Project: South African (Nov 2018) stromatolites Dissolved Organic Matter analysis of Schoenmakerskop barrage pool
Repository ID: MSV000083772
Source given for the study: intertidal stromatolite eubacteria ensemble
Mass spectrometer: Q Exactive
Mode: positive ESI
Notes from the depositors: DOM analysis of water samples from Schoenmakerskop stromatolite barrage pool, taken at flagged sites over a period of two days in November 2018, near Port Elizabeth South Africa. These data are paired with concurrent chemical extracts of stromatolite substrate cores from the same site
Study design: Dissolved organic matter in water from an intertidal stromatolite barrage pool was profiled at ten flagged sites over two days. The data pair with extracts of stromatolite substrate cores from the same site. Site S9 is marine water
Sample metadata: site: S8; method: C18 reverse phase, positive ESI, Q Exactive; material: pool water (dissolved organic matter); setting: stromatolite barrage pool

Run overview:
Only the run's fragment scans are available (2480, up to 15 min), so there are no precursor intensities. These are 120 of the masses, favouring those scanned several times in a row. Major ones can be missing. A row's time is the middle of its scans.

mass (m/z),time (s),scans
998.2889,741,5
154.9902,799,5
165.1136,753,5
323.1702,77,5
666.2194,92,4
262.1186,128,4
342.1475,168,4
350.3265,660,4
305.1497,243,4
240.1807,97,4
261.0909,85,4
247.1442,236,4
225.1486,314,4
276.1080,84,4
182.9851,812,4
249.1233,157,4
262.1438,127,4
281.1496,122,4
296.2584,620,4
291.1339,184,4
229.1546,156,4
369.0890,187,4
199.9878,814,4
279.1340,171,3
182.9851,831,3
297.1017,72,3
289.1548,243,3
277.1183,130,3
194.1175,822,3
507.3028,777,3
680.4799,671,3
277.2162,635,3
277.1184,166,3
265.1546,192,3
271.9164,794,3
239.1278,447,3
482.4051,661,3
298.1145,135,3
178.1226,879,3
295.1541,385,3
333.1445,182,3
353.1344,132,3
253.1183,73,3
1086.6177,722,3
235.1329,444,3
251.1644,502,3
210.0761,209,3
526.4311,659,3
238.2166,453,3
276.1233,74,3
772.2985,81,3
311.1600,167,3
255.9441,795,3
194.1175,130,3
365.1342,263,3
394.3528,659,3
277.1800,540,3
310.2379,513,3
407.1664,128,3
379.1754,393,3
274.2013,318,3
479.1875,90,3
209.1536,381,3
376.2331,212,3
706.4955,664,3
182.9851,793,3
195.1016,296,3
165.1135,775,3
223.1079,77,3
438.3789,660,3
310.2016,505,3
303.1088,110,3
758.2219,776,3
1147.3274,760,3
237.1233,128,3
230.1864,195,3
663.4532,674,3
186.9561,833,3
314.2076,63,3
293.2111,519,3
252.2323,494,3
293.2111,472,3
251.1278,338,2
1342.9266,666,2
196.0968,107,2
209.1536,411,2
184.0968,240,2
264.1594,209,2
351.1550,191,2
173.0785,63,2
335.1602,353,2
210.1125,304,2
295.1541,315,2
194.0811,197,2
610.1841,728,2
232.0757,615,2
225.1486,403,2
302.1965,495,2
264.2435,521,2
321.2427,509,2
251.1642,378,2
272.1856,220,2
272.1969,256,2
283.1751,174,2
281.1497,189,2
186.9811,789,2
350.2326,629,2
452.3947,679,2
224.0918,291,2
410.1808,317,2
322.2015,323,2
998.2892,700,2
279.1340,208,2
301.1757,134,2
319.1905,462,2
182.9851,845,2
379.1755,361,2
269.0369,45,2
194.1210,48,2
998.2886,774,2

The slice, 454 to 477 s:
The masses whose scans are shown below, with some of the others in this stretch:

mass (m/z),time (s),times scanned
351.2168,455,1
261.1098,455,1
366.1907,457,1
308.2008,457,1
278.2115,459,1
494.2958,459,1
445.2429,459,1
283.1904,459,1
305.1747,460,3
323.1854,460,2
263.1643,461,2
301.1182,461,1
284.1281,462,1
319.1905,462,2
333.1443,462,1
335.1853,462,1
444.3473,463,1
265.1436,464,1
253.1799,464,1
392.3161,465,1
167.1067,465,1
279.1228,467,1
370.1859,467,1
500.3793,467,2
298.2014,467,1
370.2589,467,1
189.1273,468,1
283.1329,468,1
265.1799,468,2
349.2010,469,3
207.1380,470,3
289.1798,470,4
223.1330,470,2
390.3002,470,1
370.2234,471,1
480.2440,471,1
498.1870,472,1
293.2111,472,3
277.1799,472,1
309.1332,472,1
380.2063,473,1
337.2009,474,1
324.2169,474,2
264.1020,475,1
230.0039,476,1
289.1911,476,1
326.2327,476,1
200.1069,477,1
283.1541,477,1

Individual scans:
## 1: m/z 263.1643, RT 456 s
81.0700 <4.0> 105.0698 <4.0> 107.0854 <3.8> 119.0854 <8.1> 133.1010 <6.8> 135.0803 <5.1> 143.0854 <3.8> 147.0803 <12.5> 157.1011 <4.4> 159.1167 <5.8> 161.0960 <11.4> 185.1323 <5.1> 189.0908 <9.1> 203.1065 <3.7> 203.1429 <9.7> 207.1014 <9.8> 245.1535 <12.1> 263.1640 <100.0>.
The ion is C16H23O3+. (p = 1.00).
Annotated peaks:
- 81.0700 C6H9+
- 105.0698 C8H9+
- 107.0854 C8H11+
- 119.0854 C9H11+
- 135.0803 C9H11O+
- 143.0854 C11H11+
- 147.0803 C10H11O+
- 157.1011 C12H13+
- 159.1167 C12H15+
- 161.0960 C11H13O+
- 185.1323 C14H17+ (C2H6O3 lost)
- 189.0908 C12H13O2+ (C4H10O lost)
- 203.1065 C13H15O2+ (C3H8O lost)
- 203.1429 C14H19O+ (C2H4O2 lost)
- 207.1014 C12H15O3+ (C4H8 lost)
- 245.1535 C16H21O2+ (H2O lost)
- 263.1640 C16H23O3+ precursor

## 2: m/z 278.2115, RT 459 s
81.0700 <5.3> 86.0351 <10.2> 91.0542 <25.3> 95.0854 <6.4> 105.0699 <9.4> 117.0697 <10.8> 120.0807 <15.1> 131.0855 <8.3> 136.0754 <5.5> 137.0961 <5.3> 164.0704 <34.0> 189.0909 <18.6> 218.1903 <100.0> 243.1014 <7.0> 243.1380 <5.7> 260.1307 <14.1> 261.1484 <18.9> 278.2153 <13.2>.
C17H28NO2+; most likely C17H27NO2 as [M+H]+. No structure assigned. (p = 0.95).
Annotated peaks:
- 81.0700 C6H9+
- 91.0542 C7H7+
- 95.0854 C7H11+
- 105.0699 C8H9+
- 117.0697 C9H9+
- 120.0807 C8H10N+
- 131.0855 C10H11+
- 136.0754 C8H10NO+
- 137.0961 C9H13O+
- 164.0704 C9H10NO2+
- 218.1903 C15H24N+ (C2H4O2 lost)

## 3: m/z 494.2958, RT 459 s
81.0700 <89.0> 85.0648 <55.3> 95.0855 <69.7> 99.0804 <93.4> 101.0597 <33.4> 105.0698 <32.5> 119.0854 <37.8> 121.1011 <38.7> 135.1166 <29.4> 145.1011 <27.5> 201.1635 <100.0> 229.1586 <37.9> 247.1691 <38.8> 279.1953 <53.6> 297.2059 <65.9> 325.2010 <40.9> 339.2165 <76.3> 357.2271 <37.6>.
C23H44NO10+; most likely C23H40O10 as [M+NH4]+. No structure assigned. (p = 0.93).
Annotated peaks:
- 81.0700 C6H9+
- 85.0648 C5H9O+
- 95.0855 C7H11+
- 99.0804 C6H11O+
- 101.0597 C5H9O2+
- 105.0698 C8H9+
- 119.0854 C9H11+
- 135.1166 C10H15+
- 145.1011 C11H13+
- 201.1635 C15H21+
- 229.1586 C16H21O+
- 247.1691 C16H23O2+
- 297.2059 C17H29O4+
- 357.2271 C19H33O6+

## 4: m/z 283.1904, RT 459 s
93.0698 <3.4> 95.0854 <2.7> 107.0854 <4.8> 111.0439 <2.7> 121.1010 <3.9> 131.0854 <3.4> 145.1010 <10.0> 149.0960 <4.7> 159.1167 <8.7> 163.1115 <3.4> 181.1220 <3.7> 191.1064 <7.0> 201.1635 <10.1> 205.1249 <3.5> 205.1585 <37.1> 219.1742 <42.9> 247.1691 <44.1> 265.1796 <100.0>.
C16H27O4+; most likely C16H26O4 as [M+H]+. No structure assigned. (p = 0.98).
Annotated peaks:
- 107.0854 C8H11+
- 145.1010 C11H13+
- 149.0960 C10H13O+
- 201.1635 C15H21+
- 205.1585 C14H21O+ (C2H6O3 lost)
- 219.1742 C15H23O+ (CH2O2 + H2O lost)
- 247.1691 C16H23O2+ (2 H2O lost)
- 265.1796 C16H25O3+ (H2O lost)

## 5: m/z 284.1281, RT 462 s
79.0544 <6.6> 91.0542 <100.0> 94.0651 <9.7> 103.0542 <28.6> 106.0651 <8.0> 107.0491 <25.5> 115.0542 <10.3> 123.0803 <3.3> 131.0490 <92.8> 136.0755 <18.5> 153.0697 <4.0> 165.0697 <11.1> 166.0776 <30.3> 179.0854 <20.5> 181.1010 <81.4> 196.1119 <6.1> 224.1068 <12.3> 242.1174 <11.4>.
C17H18NO3+; most likely C17H17NO3 as [M+H]+. No structure assigned. (p = 0.94).
Annotated peaks:
- 79.0544 C6H7+
- 91.0542 C7H7+
- 94.0651 C6H8N+
- 103.0542 C8H7+
- 106.0651 C7H8N+
- 107.0491 C7H7O+
- 115.0542 C9H7+
- 131.0490 C9H7O+
- 136.0755 C8H10NO+
- 165.0697 C13H9+
- 166.0776 C13H10+•
- 179.0854 C14H11+
- 181.1010 C14H13+
- 196.1119 C14H14N+ (C3H4O3 lost)
- 224.1068 C15H14NO+ (C2H4O2 lost)
- 242.1174 C15H16NO2+ (C2H2O lost)

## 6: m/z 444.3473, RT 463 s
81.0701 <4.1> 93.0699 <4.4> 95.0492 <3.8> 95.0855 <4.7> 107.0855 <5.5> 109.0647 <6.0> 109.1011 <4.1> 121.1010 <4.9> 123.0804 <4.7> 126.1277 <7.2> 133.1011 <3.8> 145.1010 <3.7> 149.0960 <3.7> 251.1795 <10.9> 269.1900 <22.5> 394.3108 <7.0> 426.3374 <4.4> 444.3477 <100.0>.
The ion is C28H46NO3+. (p = 0.98). Likely class: Steroids and steroid derivatives.
Annotated peaks:
- 81.0701 C6H9+
- 93.0699 C7H9+
- 95.0492 C6H7O+
- 95.0855 C7H11+
- 107.0855 C8H11+
- 109.0647 C7H9O+
- 109.1011 C8H13+
- 123.0804 C8H11O+
- 126.1277 C8H16N+
- 145.1010 C11H13+
- 149.0960 C10H13O+
- 269.1900 C19H25O+
- 394.3108 C27H40NO+
- 426.3374 C28H44NO2+ (H2O lost)
- 444.3477 C28H46NO3+ precursor

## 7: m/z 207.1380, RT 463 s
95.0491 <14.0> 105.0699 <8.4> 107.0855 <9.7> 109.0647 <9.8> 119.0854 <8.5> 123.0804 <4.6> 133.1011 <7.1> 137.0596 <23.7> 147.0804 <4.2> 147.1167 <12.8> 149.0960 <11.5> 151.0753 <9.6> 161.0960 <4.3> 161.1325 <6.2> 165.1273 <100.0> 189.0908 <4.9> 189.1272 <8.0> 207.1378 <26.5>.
The ion is C13H19O2+. (p = 1.00).
Annotated peaks:
- 95.0491 C6H7O+
- 105.0699 C8H9+
- 107.0855 C8H11+
- 109.0647 C7H9O+ (C6H10O lost)
- 119.0854 C9H11+ (C4H8O2 lost)
- 123.0804 C8H11O+ (C5H8O lost)
- 137.0596 C8H9O2+ (C5H10 lost)
- 147.0804 C10H11O+ (C3H8O lost)
- 147.1167 C11H15+ (C2H4O2 lost)
- 149.0960 C10H13O+ (C3H6O lost)
- 151.0753 C9H11O2+ (C4H8 lost)
- 161.0960 C11H13O+ (C2H6O lost)
- 161.1325 C12H17+ (CH2O2 lost)
- 165.1273 C11H17O+ (C2H2O lost)
- 189.1272 C13H17O+ (H2O lost)
- 207.1378 C13H19O2+ precursor

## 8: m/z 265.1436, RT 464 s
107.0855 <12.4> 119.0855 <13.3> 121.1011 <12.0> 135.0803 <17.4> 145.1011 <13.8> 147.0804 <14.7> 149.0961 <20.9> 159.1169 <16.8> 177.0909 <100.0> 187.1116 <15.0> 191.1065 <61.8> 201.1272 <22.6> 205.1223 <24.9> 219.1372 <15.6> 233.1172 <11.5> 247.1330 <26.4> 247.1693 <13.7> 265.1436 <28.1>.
The ion is C15H21O4+. (p = 1.00).
Annotated peaks:
- 107.0855 C8H11+
- 119.0855 C9H11+
- 135.0803 C9H11O+
- 145.1011 C11H13+
- 147.0804 C10H11O+
- 149.0961 C10H13O+
- 159.1169 C12H15+
- 177.0909 C11H13O2+ (C4H8O2 lost)
- 187.1116 C13H15O+ (C2H6O3 lost)
- 191.1065 C12H15O2+ (C3H6O2 lost)
- 201.1272 C14H17O+ (CH2O2 + H2O lost)
- 205.1223 C13H17O2+ (C2H4O2 lost)
- 219.1372 C14H19O2+ (CH2O2 lost)
- 233.1172 C14H17O3+ (CH4O lost)
- 247.1330 C15H19O3+ (H2O lost)
- 265.1436 C15H21O4+ precursor

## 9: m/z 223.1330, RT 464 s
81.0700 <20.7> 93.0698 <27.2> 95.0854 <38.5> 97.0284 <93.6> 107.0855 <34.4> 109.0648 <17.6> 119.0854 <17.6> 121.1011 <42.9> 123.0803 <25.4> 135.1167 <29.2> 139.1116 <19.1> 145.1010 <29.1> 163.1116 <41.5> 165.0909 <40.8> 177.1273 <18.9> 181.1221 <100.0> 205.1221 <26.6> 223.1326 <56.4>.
The ion is C13H19O3+. (p = 0.99).
Annotated peaks:
- 81.0700 C6H9+
- 93.0698 C7H9+
- 95.0854 C7H11+
- 97.0284 C5H5O2+
- 107.0855 C8H11+
- 109.0648 C7H9O+
- 119.0854 C9H11+
- 123.0803 C8H11O+
- 135.1167 C10H15+ (C3H4O3 lost)
- 139.1116 C9H15O+ (C4H4O2 lost)
- 145.1010 C11H13+ (C2H6O3 lost)
- 163.1116 C11H15O+ (C2H4O2 lost)
- 165.0909 C10H13O2+ (C3H6O lost)
- 177.1273 C12H17O+ (CH2O2 lost)
- 181.1221 C11H17O2+ (C2H2O lost)
- 205.1221 C13H17O2+ (H2O lost)
- 223.1326 C13H19O3+ precursor

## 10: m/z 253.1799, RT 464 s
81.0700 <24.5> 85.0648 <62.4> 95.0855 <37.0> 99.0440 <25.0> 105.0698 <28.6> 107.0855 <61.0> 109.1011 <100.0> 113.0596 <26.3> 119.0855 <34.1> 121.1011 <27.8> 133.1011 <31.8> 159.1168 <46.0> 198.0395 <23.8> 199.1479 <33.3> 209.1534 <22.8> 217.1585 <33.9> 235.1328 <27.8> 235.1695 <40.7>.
The ion is C15H25O3+. (p = 1.00).
Annotated peaks:
- 81.0700 C6H9+
- 85.0648 C5H9O+
- 95.0855 C7H11+
- 99.0440 C5H7O2+
- 105.0698 C8H9+
- 107.0855 C8H11+
- 109.1011 C8H13+
- 113.0596 C6H9O2+
- 119.0855 C9H11+
- 159.1168 C12H15+
- 199.1479 C15H19+ (3 H2O lost)
- 209.1534 C13H21O2+ (C2H4O lost)
- 217.1585 C15H21O+ (2 H2O lost)
- 235.1695 C15H23O2+ (H2O lost)

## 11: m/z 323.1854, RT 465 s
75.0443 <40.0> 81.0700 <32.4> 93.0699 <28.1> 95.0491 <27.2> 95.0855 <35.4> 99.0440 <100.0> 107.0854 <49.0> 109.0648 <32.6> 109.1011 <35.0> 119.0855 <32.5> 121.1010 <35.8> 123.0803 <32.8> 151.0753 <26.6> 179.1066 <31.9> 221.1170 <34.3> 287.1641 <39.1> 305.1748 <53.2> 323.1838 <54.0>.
The ion is C18H27O5+. (p = 0.99).
Annotated peaks:
- 75.0443 C3H7O2+
- 81.0700 C6H9+
- 93.0699 C7H9+
- 95.0491 C6H7O+
- 95.0855 C7H11+
- 99.0440 C5H7O2+
- 107.0854 C8H11+
- 109.0648 C7H9O+
- 109.1011 C8H13+
- 119.0855 C9H11+
- 123.0803 C8H11O+
- 151.0753 C9H11O2+
- 179.1066 C11H15O2+
- 221.1170 C13H17O3+
- 287.1641 C18H23O3+ (2 H2O lost)
- 305.1748 C18H25O4+ (H2O lost)
- 323.1838 C18H27O5+ precursor

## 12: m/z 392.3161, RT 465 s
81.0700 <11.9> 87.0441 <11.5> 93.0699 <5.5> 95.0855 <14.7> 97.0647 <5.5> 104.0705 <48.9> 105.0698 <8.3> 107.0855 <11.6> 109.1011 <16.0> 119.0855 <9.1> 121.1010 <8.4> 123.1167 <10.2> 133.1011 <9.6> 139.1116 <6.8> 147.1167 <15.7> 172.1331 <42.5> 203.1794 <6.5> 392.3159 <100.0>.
The ion is C24H42NO3+. (p = 1.00).
Annotated peaks:
- 81.0700 C6H9+
- 87.0441 C4H7O2+
- 93.0699 C7H9+
- 95.0855 C7H11+
- 97.0647 C6H9O+
- 104.0705 C4H10NO2+
- 105.0698 C8H9+
- 107.0855 C8H11+
- 109.1011 C8H13+
- 119.0855 C9H11+
- 123.1167 C9H15+
- 139.1116 C9H15O+
- 147.1167 C11H15+
- 172.1331 C9H18NO2+
- 203.1794 C15H23+
- 392.3159 C24H42NO3+ precursor

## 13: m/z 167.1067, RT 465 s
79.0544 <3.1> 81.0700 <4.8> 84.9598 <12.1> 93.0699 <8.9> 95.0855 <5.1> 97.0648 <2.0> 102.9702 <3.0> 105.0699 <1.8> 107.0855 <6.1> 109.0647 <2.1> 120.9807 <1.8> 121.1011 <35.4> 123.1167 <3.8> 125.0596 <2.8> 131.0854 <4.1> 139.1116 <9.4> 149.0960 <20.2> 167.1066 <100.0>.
The ion is C10H15O2+. (p = 1.00).
Annotated peaks:
- 79.0544 C6H7+ (C4H8O2 lost)
- 81.0700 C6H9+ (C4H6O2 lost)
- 93.0699 C7H9+ (C3H6O2 lost)
- 95.0855 C7H11+ (C3H4O2 lost)
- 97.0648 C6H9O+ (C4H6O lost)
- 105.0699 C8H9+ (C2H6O2 lost)
- 107.0855 C8H11+ (C2H4O2 lost)
- 109.0647 C7H9O+ (C3H6O lost)
- 123.1167 C9H15+ (CO2 lost)
- 125.0596 C7H9O2+ (C3H6 lost)
- 131.0854 C10H11+ (2 H2O lost)
- 139.1116 C9H15O+ (CO lost)
- 149.0960 C10H13O+ (H2O lost)
- 167.1066 C10H15O2+ precursor

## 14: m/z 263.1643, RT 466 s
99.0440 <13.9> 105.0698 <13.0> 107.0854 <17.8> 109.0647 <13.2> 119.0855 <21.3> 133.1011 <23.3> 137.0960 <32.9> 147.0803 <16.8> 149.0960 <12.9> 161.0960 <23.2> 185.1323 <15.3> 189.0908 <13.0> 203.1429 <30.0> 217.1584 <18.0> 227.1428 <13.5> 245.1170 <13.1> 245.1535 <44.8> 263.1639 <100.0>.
The ion is C16H23O3+. (p = 1.00).
Annotated peaks:
- 99.0440 C5H7O2+
- 105.0698 C8H9+
- 107.0854 C8H11+
- 109.0647 C7H9O+
- 119.0855 C9H11+
- 137.0960 C9H13O+
- 147.0803 C10H11O+
- 149.0960 C10H13O+
- 161.0960 C11H13O+
- 185.1323 C14H17+ (C2H6O3 lost)
- 189.0908 C12H13O2+ (C4H10O lost)
- 203.1429 C14H19O+ (C2H4O2 lost)
- 217.1584 C15H21O+ (CH2O2 lost)
- 227.1428 C16H19O+ (2 H2O lost)
- 245.1535 C16H21O2+ (H2O lost)
- 263.1639 C16H23O3+ precursor

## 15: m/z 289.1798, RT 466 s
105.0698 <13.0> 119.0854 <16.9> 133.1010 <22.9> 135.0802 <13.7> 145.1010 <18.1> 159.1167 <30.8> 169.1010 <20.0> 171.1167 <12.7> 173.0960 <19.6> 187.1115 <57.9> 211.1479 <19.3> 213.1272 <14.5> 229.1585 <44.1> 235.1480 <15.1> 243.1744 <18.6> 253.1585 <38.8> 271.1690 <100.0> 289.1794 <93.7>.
The ion is C18H25O3+. (p = 1.00).
Annotated peaks:
- 105.0698 C8H9+
- 119.0854 C9H11+
- 135.0802 C9H11O+
- 145.1010 C11H13+
- 159.1167 C12H15+
- 169.1010 C13H13+
- 171.1167 C13H15+
- 173.0960 C12H13O+
- 187.1115 C13H15O+
- 211.1479 C16H19+ (C2H6O3 lost)
- 213.1272 C15H17O+ (C3H8O2 lost)
- 229.1585 C16H21O+ (C2H4O2 lost)
- 235.1480 C18H19+ (3 H2O lost)
- 243.1744 C17H23O+ (CH2O2 lost)
- 253.1585 C18H21O+ (2 H2O lost)
- 271.1690 C18H23O2+ (H2O lost)
- 289.1794 C18H25O3+ precursor

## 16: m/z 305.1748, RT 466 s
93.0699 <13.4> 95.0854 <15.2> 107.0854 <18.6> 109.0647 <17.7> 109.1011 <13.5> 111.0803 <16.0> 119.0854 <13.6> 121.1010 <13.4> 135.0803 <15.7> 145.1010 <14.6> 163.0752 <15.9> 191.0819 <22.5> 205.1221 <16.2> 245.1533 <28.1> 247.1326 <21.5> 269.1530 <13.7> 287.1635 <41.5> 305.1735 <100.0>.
The ion is C18H25O4+. (p = 1.00).
Annotated peaks:
- 93.0699 C7H9+
- 95.0854 C7H11+
- 107.0854 C8H11+
- 109.0647 C7H9O+
- 109.1011 C8H13+
- 111.0803 C7H11O+
- 119.0854 C9H11+
- 135.0803 C9H11O+
- 145.1010 C11H13+
- 163.0752 C10H11O2+
- 205.1221 C13H17O2+
- 245.1533 C16H21O2+ (C2H4O2 lost)
- 247.1326 C15H19O3+ (C3H6O lost)
- 269.1530 C18H21O2+ (2 H2O lost)
- 287.1635 C18H23O3+ (H2O lost)
- 305.1735 C18H25O4+ precursor

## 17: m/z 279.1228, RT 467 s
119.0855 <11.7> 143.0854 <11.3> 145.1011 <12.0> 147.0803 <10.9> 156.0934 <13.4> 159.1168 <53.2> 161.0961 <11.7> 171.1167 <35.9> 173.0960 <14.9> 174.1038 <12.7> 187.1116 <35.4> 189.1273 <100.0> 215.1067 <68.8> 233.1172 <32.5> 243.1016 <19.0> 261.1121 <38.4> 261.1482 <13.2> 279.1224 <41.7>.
Level 3: related to the [M+H]+ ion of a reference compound, CC1C(=O)OC2C1CCC1(C)C(=O)C(=O)C(O)C(C)C21, with -H2 (-2.0157 Da). (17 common, 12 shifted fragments) So [M+H]+ of C15H18O5. Suggests two fewer hydrogens (one more ring or double bond). Treat the relationship as a lead only.
Annotated peaks:
- 119.0855 C9H11+
- 143.0854 C11H11+
- 145.1011 C11H13+
- 147.0803 C10H11O+
- 156.0934 C12H12+•
- 159.1168 C12H15+
- 161.0961 C11H13O+
- 171.1167 C13H15+
- 173.0960 C12H13O+
- 174.1038 C12H14O+•
- 187.1116 C13H15O+ (C2H4O4 lost)
- 189.1273 C13H17O+ (C2H2O4 lost)
- 215.1067 C14H15O2+ (CH2O2 + H2O lost)
- 233.1172 C14H17O3+ (CH2O2 lost)
- 243.1016 C15H15O3+ (2 H2O lost)
- 261.1121 C15H17O4+ (H2O lost)
- 279.1224 C15H19O5+ precursor

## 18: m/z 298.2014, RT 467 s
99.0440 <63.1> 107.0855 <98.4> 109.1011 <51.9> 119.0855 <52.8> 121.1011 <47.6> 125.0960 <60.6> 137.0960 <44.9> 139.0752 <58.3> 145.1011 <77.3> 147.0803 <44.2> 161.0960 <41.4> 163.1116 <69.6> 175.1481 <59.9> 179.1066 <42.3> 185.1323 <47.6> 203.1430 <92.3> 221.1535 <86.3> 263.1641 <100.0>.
The ion is C16H28NO4+. (p = 1.00).
Annotated peaks:
- 99.0440 C5H7O2+
- 107.0855 C8H11+
- 109.1011 C8H13+
- 119.0855 C9H11+
- 125.0960 C8H13O+
- 137.0960 C9H13O+
- 139.0752 C8H11O2+
- 145.1011 C11H13+
- 147.0803 C10H11O+
- 161.0960 C11H13O+
- 163.1116 C11H15O+
- 175.1481 C13H19+
- 179.1066 C11H15O2+
- 185.1323 C14H17+
- 203.1430 C14H19O+
- 221.1535 C14H21O2+ (C2H7NO2 lost)
- 263.1641 C16H23O3+ (H2O + NH3 lost)

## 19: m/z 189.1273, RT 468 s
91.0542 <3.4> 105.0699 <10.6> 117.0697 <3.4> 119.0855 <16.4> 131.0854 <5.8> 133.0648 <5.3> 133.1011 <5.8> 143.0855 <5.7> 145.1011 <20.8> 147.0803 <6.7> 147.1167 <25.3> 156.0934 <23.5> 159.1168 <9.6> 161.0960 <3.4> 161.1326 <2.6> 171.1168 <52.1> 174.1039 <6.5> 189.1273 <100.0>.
The ion is C13H17O+. (p = 1.00).
Annotated peaks:
- 91.0542 C7H7+ (C6H10O lost)
- 105.0699 C8H9+ (C5H8O lost)
- 117.0697 C9H9+ (C4H8O lost)
- 119.0855 C9H11+ (C4H6O lost)
- 131.0854 C10H11+ (C3H6O lost)
- 133.0648 C9H9O+ (C4H8 lost)
- 143.0855 C11H11+ (C2H6O lost)
- 145.1011 C11H13+ (C2H4O lost)
- 147.0803 C10H11O+ (C3H6 lost)
- 147.1167 C11H15+ (C2H2O lost)
- 156.0934 C12H12+•
- 159.1168 C12H15+ (CH2O lost)
- 161.0960 C11H13O+ (C2H4 lost)
- 161.1326 C12H17+ (CO lost)
- 171.1168 C13H15+ (H2O lost)
- 174.1039 C12H14O+•
- 189.1273 C13H17O+ precursor

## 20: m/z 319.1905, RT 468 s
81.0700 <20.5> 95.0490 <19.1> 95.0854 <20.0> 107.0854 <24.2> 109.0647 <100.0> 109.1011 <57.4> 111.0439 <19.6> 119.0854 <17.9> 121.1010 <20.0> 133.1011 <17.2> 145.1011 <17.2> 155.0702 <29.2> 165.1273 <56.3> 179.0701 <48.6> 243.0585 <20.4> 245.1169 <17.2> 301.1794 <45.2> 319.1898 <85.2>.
The ion is C19H27O4+. (p = 0.99).
Annotated peaks:
- 81.0700 C6H9+
- 95.0490 C6H7O+
- 95.0854 C7H11+
- 107.0854 C8H11+
- 109.0647 C7H9O+
- 109.1011 C8H13+
- 111.0439 C6H7O2+
- 119.0854 C9H11+
- 145.1011 C11H13+
- 155.0702 C8H11O3+
- 165.1273 C11H17O+
- 179.0701 C10H11O3+
- 245.1169 C15H17O3+ (C4H10O lost)
- 301.1794 C19H25O3+ (H2O lost)
- 319.1898 C19H27O4+ precursor

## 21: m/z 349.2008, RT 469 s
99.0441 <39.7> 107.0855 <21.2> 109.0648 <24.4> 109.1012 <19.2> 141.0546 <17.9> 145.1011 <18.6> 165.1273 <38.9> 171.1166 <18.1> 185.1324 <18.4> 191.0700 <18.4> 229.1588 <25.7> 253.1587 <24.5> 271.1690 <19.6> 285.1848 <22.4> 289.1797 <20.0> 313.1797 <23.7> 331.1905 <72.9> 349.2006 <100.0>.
The ion is C20H29O5+. (p = 1.00).
Annotated peaks:
- 99.0441 C5H7O2+
- 107.0855 C8H11+
- 109.0648 C7H9O+
- 109.1012 C8H13+
- 141.0546 C7H9O3+
- 145.1011 C11H13+
- 165.1273 C11H17O+
- 171.1166 C13H15+
- 185.1324 C14H17+
- 191.0700 C11H11O3+
- 229.1588 C16H21O+
- 253.1587 C18H21O+
- 271.1690 C18H23O2+ (C2H6O3 lost)
- 285.1848 C19H25O2+ (CH2O2 + H2O lost)
- 289.1797 C18H25O3+ (C2H4O2 lost)
- 313.1797 C20H25O3+ (2 H2O lost)
- 331.1905 C20H27O4+ (H2O lost)
- 349.2006 C20H29O5+ precursor

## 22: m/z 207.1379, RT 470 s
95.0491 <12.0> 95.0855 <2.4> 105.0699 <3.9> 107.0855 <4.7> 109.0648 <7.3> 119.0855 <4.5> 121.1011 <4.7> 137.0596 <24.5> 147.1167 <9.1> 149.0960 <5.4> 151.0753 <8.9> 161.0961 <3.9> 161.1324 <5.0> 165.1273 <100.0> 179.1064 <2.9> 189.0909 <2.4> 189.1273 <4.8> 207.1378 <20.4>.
The ion is C13H19O2+. (p = 1.00).
Annotated peaks:
- 95.0491 C6H7O+
- 107.0855 C8H11+
- 109.0648 C7H9O+ (C6H10O lost)
- 119.0855 C9H11+ (C4H8O2 lost)
- 137.0596 C8H9O2+ (C5H10 lost)
- 147.1167 C11H15+ (C2H4O2 lost)
- 149.0960 C10H13O+ (C3H6O lost)
- 151.0753 C9H11O2+ (C4H8 lost)
- 161.1324 C12H17+ (CH2O2 lost)
- 165.1273 C11H17O+ (C2H2O lost)
- 189.1273 C13H17O+ (H2O lost)
- 207.1378 C13H19O2+ precursor
Candidates for C13H18O2 [M+H]+, with the chance of each:
- 4-Oxo-b-ionone, CC(=O)C=CC1=C(C)C(=O)CCC1(C)C: 0.11
- 3,5,5-trimethyl-4-[(E)-3-oxobut-1-enyl]cyclohex-2-en-1-one, CC(=O)C=CC1C(C)=CC(=O)CC1(C)C: 0.06
- none of these: 0.83

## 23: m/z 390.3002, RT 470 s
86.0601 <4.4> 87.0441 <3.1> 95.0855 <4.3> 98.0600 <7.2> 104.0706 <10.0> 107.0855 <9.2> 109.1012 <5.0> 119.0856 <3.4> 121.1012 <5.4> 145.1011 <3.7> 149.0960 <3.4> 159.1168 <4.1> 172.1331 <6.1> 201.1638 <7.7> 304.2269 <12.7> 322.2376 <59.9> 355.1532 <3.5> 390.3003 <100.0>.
C24H40NO3+; most likely C24H39NO3 as [M+H]+. No structure assigned. (p = 0.71).
Annotated peaks:
- 86.0601 C4H8NO+
- 87.0441 C4H7O2+
- 95.0855 C7H11+
- 98.0600 C5H8NO+
- 104.0706 C4H10NO2+
- 107.0855 C8H11+
- 109.1012 C8H13+
- 119.0856 C9H11+
- 145.1011 C11H13+
- 149.0960 C10H13O+
- 159.1168 C12H15+
- 172.1331 C9H18NO2+
- 201.1638 C15H21+
- 304.2269 C19H30NO2+ (C5H10O lost)
- 322.2376 C19H32NO3+ (C5H8 lost)
- 390.3003 C24H40NO3+ precursor

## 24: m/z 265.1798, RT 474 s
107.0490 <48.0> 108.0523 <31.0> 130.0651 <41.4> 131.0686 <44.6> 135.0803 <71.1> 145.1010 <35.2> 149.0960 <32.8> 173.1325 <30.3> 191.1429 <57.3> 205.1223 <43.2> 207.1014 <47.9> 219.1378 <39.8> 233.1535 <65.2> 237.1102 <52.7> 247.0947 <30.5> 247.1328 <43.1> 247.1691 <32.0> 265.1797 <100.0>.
The ion is C16H25O3+. (p = 1.00).
Annotated peaks:
- 107.0490 C7H7O+
- 135.0803 C9H11O+
- 145.1010 C11H13+
- 149.0960 C10H13O+
- 173.1325 C13H17+ (C3H8O3 lost)
- 191.1429 C13H19O+ (C3H6O2 lost)
- 205.1223 C13H17O2+ (C3H8O lost)
- 207.1014 C12H15O3+ (C4H10 lost)
- 219.1378 C14H19O2+ (C2H6O lost)
- 233.1535 C15H21O2+ (CH4O lost)
- 247.1691 C16H23O2+ (H2O lost)
- 265.1797 C16H25O3+ precursor

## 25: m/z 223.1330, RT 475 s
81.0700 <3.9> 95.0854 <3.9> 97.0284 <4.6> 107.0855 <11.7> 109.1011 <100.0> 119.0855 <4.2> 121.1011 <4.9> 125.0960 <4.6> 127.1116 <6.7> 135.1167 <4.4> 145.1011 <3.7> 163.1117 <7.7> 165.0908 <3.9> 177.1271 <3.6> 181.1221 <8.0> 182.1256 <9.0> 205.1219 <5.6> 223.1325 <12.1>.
The ion is C13H19O3+. (p = 1.00).
Annotated peaks:
- 97.0284 C5H5O2+
- 107.0855 C8H11+
- 109.1011 C8H13+
- 119.0855 C9H11+
- 125.0960 C8H13O+ (C5H6O2 lost)
- 127.1116 C8H15O+ (C5H4O2 lost)
- 135.1167 C10H15+ (C3H4O3 lost)
- 163.1117 C11H15O+ (C2H4O2 lost)
- 181.1221 C11H17O2+ (C2H2O lost)
- 205.1219 C13H17O2+ (H2O lost)
- 223.1325 C13H19O3+ precursor

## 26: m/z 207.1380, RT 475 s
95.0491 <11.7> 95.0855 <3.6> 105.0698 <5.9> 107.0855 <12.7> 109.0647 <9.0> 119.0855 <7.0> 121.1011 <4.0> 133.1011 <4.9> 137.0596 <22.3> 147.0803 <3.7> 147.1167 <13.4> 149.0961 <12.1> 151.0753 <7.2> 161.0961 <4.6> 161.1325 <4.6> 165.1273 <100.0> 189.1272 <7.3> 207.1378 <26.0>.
The ion is C13H19O2+. (p = 1.00).
Annotated peaks:
- 95.0491 C6H7O+
- 105.0698 C8H9+
- 107.0855 C8H11+
- 109.0647 C7H9O+ (C6H10O lost)
- 119.0855 C9H11+ (C4H8O2 lost)
- 137.0596 C8H9O2+ (C5H10 lost)
- 147.1167 C11H15+ (C2H4O2 lost)
- 149.0961 C10H13O+ (C3H6O lost)
- 151.0753 C9H11O2+ (C4H8 lost)
- 161.0961 C11H13O+ (C2H6O lost)
- 161.1325 C12H17+ (CH2O2 lost)
- 165.1273 C11H17O+ (C2H2O lost)
- 189.1272 C13H17O+ (H2O lost)
- 207.1378 C13H19O2+ precursor

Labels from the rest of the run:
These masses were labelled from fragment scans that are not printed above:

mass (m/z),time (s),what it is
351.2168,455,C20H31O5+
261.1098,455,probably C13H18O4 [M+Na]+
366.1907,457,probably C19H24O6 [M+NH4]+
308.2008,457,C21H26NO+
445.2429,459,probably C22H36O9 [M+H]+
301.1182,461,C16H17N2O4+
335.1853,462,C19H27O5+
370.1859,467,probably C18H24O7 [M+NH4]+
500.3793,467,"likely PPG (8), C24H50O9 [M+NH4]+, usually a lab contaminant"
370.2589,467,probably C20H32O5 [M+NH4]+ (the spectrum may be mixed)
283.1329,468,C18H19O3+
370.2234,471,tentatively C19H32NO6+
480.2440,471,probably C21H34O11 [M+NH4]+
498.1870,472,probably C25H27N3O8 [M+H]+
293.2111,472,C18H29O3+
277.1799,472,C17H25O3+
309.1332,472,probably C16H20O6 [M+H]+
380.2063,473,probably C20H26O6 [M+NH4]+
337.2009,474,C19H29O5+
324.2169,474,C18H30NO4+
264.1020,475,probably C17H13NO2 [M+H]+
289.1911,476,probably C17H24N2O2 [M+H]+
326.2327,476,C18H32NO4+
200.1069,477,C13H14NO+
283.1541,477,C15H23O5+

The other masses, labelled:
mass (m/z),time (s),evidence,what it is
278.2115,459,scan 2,probably C17H27NO2 [M+H]+
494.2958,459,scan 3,probably C23H40O10 [M+NH4]+
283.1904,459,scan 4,probably C16H26O4 [M+H]+
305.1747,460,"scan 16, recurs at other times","C18H25O4+ (perhaps background, or a peak's tail)"
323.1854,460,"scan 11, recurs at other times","C18H27O5+ (perhaps background, or a peak's tail)"
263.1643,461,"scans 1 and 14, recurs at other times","C16H23O3+ (perhaps background, or a peak's tail)"
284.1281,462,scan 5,probably C17H17NO3 [M+H]+
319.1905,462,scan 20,C19H27O4+
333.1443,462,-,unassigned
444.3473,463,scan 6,C28H46NO3+
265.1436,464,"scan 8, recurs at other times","C15H21O4+ (perhaps background, or a peak's tail)"
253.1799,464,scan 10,C15H25O3+
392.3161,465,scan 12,C24H42NO3+
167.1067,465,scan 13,C10H15O2+
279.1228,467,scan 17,probably C15H18O5 [M+H]+
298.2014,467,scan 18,C16H28NO4+
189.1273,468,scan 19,C13H17O+
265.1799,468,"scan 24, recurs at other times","C16H25O3+ (perhaps background, or a peak's tail)"
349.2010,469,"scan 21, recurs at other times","C20H29O5+ (perhaps background, or a peak's tail)"
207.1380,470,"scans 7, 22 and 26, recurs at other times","C13H19O2+ (perhaps background, or a peak's tail)"
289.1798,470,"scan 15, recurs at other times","C18H25O3+ (perhaps background, or a peak's tail)"
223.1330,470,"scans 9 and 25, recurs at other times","C13H19O3+ (perhaps background, or a peak's tail)"
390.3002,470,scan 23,probably C24H39NO3 [M+H]+
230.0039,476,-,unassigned